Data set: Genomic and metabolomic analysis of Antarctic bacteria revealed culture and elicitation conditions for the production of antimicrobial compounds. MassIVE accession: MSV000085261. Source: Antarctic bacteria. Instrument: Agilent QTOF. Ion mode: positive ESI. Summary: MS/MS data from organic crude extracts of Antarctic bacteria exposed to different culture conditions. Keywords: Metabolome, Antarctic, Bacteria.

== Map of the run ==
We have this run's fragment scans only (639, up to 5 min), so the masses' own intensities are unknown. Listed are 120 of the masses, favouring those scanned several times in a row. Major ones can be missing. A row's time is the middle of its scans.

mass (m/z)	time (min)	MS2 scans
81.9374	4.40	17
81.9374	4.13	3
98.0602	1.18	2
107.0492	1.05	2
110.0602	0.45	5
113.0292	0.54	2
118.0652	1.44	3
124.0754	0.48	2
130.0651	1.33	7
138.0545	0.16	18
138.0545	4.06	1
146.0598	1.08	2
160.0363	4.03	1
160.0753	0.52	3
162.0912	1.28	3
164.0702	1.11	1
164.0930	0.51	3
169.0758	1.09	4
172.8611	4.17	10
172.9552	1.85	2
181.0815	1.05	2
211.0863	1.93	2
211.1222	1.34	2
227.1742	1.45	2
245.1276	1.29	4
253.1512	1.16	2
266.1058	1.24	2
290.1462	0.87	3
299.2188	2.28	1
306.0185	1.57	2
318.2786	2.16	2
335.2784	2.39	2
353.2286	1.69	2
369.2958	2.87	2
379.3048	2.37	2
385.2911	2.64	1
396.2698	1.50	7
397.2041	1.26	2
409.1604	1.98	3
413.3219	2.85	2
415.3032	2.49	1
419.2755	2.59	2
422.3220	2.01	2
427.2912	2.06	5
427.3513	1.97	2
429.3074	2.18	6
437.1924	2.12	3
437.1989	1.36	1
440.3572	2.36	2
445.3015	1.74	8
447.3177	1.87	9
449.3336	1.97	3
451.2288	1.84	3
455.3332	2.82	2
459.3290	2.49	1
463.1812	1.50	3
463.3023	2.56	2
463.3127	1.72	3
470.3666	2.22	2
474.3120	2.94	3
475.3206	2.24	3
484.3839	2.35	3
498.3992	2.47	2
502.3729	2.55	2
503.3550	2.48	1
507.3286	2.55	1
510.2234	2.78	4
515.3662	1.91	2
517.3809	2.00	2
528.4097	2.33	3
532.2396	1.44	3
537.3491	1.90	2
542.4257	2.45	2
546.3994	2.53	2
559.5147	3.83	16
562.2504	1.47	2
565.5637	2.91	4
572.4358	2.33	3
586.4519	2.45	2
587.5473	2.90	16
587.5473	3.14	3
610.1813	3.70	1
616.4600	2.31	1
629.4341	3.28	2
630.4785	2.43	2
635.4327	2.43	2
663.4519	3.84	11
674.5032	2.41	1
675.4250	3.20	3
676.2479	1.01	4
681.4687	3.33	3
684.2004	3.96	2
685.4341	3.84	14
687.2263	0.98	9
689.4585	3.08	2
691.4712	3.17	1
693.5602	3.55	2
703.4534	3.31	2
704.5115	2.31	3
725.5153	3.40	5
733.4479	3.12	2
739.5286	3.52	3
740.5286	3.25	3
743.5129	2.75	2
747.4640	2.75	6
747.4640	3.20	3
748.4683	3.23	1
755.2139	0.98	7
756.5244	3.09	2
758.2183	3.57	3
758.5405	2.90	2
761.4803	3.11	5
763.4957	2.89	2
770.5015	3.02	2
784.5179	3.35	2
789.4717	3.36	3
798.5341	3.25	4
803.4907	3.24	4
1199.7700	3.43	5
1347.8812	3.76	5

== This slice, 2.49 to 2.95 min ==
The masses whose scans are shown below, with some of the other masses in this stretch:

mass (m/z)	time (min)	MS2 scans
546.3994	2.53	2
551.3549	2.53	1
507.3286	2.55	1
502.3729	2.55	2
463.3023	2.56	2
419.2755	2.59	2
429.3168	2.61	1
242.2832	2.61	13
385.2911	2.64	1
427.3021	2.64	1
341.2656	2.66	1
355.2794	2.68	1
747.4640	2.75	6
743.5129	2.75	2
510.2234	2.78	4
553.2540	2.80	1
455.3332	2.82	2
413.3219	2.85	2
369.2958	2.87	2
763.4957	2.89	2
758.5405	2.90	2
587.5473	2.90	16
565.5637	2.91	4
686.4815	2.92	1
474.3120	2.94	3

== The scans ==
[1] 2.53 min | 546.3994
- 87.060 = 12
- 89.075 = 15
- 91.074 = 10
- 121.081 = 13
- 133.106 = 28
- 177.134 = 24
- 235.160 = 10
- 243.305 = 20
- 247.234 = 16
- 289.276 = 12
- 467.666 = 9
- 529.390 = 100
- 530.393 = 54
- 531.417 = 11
Tentative composition C29H56NO8+. This scan alone may not settle the call.

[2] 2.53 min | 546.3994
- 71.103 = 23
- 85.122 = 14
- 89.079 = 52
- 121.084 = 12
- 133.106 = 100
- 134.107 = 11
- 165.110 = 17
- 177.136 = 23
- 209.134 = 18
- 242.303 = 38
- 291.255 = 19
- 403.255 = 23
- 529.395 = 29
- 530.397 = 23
The ion is C29H56NO8+. This scan alone may not settle the call.

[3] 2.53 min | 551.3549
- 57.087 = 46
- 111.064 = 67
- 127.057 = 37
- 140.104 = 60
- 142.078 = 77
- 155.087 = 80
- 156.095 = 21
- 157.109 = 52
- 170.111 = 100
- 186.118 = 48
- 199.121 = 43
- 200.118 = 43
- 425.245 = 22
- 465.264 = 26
Tentative composition C29H52NaO8+. This ion alone may not settle the call.

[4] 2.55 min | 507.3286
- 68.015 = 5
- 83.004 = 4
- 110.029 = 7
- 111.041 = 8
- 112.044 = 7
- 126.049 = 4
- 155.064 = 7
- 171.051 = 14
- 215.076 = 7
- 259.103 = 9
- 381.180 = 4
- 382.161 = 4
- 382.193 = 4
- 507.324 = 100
Tentative composition C27H48NaO7+. This ion alone may not settle the call.

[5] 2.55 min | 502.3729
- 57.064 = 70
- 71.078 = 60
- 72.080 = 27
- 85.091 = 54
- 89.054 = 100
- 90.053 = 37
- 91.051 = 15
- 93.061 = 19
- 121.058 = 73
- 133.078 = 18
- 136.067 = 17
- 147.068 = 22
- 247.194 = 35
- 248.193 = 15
Tentative composition C27H52NO7+. This scan alone may not settle the call. Much of the strong signal is not assigned to this ion.

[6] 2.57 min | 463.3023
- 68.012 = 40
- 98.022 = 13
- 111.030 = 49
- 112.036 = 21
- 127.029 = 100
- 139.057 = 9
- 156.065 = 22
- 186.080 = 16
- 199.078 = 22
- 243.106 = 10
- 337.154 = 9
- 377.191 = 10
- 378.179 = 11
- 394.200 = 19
Tentative composition C25H44NaO6+. This scan alone may not settle the call.

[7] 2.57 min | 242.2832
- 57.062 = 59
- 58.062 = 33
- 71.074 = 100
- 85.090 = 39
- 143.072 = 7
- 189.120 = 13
The ion is C16H36N+. This scan alone may not settle the call.

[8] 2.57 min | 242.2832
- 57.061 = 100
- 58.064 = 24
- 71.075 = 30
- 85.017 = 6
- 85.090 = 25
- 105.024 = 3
The ion is C16H36N+. This scan alone may not settle the call. Much of the strong signal is not assigned to this ion.

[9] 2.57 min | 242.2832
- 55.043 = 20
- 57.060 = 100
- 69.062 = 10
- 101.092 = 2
Tentative composition C16H36N+. Much of the strong signal is not assigned to this ion.

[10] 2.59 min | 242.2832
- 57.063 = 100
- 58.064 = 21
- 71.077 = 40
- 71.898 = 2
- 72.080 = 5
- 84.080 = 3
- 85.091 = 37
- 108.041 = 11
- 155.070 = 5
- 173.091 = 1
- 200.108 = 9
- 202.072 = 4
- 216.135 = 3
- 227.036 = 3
The ion is C16H36N+. This scan alone may not settle the call. Much of the strong signal is not assigned to this ion.

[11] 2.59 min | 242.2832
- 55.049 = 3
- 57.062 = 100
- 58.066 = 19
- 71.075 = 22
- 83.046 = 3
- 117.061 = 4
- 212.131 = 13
The ion is C16H36N+. This scan alone may not settle the call. Much of the strong signal is not assigned to this ion.

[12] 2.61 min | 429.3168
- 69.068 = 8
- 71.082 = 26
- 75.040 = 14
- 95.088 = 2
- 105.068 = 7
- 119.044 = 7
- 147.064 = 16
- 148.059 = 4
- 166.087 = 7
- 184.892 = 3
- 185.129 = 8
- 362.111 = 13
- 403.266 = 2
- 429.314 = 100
Tentative composition C22H46NaO6+. This ion alone may not settle the call.

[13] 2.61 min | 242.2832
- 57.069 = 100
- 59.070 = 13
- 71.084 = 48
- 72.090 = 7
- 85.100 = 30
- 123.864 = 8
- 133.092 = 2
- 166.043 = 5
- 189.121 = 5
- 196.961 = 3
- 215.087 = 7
The ion is C16H36N+. Confidence 1.00. Class: Organonitrogen compounds.
Fragment ions:
- 57.069 = C4H9+
- 71.084 = C5H11+
- 85.100 = C6H13+

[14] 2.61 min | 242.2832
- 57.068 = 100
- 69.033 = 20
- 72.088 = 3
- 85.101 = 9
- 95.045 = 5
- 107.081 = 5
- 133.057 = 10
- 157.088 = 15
The ion is C16H36N+. Confidence 1.00. Class: Organonitrogen compounds.
Fragment ions:
- 57.068 = C4H9+
- 85.101 = C6H13+

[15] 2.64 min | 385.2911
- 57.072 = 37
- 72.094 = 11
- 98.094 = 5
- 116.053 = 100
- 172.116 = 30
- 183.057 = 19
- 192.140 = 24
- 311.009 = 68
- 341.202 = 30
The ion is C20H42NaO5+. This ion alone may not settle the call. Much of the strong signal is not assigned to this ion.

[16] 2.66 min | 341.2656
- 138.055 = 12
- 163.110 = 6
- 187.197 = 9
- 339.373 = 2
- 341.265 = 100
The ion is C18H38NaO4+. This ion alone may not settle the call.

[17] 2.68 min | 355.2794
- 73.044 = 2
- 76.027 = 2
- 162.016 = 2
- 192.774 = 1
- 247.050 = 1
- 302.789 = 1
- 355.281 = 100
Likely siloxane background ion. This scan alone may not settle the call. Confidence 0.93.

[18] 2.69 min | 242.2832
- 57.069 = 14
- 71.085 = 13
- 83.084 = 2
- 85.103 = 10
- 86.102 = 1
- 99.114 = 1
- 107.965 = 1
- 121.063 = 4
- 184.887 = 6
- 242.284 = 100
The ion is C16H36N+. Confidence 1.00.
Fragment ions:
- 57.069 = C4H9+
- 71.085 = C5H11+
- 83.084 = C6H11+
- 85.103 = C6H13+
- 242.284 = C16H36N+ (precursor)

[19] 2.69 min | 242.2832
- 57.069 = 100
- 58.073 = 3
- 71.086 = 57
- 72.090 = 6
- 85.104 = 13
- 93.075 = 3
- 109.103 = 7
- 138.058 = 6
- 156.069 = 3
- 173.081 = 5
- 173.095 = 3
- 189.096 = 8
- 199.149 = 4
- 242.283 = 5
The ion is C16H36N+. This scan alone may not settle the call. Confidence 0.98.
Fragment ions:
- 57.069 = C4H9+
- 71.086 = C5H11+
- 242.283 = C16H36N+ (precursor)

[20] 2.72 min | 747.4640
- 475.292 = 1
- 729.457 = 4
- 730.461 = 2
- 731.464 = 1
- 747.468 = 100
Likely Nigericin, COC1CC(CC2CCC(C)C(C(C)C(=O)O)O2)OC2(OC(C)(C3CCC(C)(C4OC(C5OC(O)(CO)C(C)CC5C)CC4C)O3)CC2C)C1C (C40H68O11, [M+Na]+). Confidence 0.72.
Chance of each structure for C40H68O11 [M+Na]+:
- Nigericin, COC1CC(CC2CCC(C)C(C(C)C(=O)O)O2)OC2(OC(C)(C3CCC(C)(C4OC(C5OC(O)(CO)C(C)CC5C)CC4C)O3)CC2C)C1C 0.72
- CC1CC(C)C(O)(CO)OC1C1CC(C)C(C2(C)CCC(C3(C)CC(C)C4(OC(CC5CCC(C)C(C(C)C(=O)O)O5)CC(CO)C4C)O3)O2)O1 0.03
- something else 0.25
Fragment ions:
- 475.292 = C24H43O9+
- 729.457 = C40H66NaO10+
- 747.468 = C40H68NaO11+ (precursor)

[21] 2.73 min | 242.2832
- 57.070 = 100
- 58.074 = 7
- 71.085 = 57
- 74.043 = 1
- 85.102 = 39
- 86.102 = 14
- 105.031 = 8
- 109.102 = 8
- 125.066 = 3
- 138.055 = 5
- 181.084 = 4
The ion is C16H36N+. Confidence 1.00.
Fragment ions:
- 57.070 = C4H9+
- 71.085 = C5H11+
- 85.102 = C6H13+

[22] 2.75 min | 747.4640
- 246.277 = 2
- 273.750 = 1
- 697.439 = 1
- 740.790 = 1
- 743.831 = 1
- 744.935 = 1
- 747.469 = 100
Tentative composition C40H68NaO11+. This scan alone may not settle the call.

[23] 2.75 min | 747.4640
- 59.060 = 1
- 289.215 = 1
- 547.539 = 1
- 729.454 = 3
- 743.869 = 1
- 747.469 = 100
[M+Na]+ of C40H68O11; best candidate, uncertain: Nigericin, COC1CC(CC2CCC(C)C(C(C)C(=O)O)O2)OC2(OC(C)(C3CCC(C)(C4OC(C5OC(O)(CO)C(C)CC5C)CC4C)O3)CC2C)C1C. This scan alone may not settle the call. Confidence 0.68.
Chance of each structure for C40H68O11 [M+Na]+:
- Nigericin, COC1CC(CC2CCC(C)C(C(C)C(=O)O)O2)OC2(OC(C)(C3CCC(C)(C4OC(C5OC(O)(CO)C(C)CC5C)CC4C)O3)CC2C)C1C 0.68
- something else 0.32
Fragment ions:
- 729.454 = C40H66NaO10+
- 747.469 = C40H68NaO11+ (precursor)

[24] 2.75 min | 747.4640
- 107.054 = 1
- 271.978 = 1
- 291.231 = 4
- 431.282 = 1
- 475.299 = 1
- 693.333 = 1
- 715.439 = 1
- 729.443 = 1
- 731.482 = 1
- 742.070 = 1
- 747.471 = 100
[M+Na]+ of C40H68O11; best candidate, uncertain: Nigericin, COC1CC(CC2CCC(C)C(C(C)C(=O)O)O2)OC2(OC(C)(C3CCC(C)(C4OC(C5OC(O)(CO)C(C)CC5C)CC4C)O3)CC2C)C1C. Confidence 0.61.
Chance of each structure for C40H68O11 [M+Na]+:
- Nigericin, COC1CC(CC2CCC(C)C(C(C)C(=O)O)O2)OC2(OC(C)(C3CCC(C)(C4OC(C5OC(O)(CO)C(C)CC5C)CC4C)O3)CC2C)C1C 0.61
- something else 0.39
Fragment ions:
- 431.282 = C26H39O5+
- 715.439 = C39H64NaO10+
- 747.471 = C40H68NaO11+ (precursor)

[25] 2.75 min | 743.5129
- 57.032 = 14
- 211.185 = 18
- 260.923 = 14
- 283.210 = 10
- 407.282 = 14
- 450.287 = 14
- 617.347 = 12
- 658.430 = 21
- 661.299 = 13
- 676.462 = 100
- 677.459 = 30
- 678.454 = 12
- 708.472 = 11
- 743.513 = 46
Tentative composition C40H72NO11+. What was isolated is the M+1 isotope of that ion. Confidence 0.76.

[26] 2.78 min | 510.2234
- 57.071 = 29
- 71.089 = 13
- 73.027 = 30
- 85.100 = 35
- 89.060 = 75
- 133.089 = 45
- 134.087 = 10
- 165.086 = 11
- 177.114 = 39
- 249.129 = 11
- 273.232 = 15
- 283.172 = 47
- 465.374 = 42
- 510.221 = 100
Small ions: 89.060 C4H9O2+, 85.100 C6H13+, 73.027 C3H5O2+.

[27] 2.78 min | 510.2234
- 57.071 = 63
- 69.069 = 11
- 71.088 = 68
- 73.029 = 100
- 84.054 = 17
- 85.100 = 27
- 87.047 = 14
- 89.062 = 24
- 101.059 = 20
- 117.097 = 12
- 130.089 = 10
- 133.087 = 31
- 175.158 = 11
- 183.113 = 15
Small ions: 85.100 C6H13+, 84.054 C3H6N3+, 73.029 C3H5O2+, 69.069 C5H9+, 57.071 C4H9+.

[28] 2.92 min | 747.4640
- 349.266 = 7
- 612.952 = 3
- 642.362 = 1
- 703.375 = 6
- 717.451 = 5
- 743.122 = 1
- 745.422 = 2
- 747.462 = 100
Tentative composition C40H68NaO11+. This scan alone may not settle the call.

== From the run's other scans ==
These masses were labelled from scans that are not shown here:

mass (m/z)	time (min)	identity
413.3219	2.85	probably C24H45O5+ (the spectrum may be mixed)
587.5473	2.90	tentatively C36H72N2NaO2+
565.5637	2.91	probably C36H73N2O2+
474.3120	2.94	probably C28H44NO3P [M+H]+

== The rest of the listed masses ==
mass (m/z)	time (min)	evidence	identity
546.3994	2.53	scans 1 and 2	tentatively C29H56NO8+
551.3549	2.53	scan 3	tentatively C29H52NaO8+
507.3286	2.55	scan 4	tentatively C27H48NaO7+
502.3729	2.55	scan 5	tentatively C27H52NO7+ (the spectrum may be mixed)
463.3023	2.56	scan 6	tentatively C25H44NaO6+
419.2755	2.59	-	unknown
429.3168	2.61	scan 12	tentatively C22H46NaO6+
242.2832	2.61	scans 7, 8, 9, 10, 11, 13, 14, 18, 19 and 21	probably C16H36N+
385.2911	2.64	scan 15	probably C20H42NaO5+ (the spectrum may be mixed)
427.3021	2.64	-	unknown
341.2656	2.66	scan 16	probably C18H38NaO4+
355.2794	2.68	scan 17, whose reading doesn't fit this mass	unknown
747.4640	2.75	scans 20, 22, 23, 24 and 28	likely Nigericin, C40H68O11 [M+Na]+
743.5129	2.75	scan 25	perhaps an isotope peak of C40H72NO11+
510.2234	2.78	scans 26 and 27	unknown
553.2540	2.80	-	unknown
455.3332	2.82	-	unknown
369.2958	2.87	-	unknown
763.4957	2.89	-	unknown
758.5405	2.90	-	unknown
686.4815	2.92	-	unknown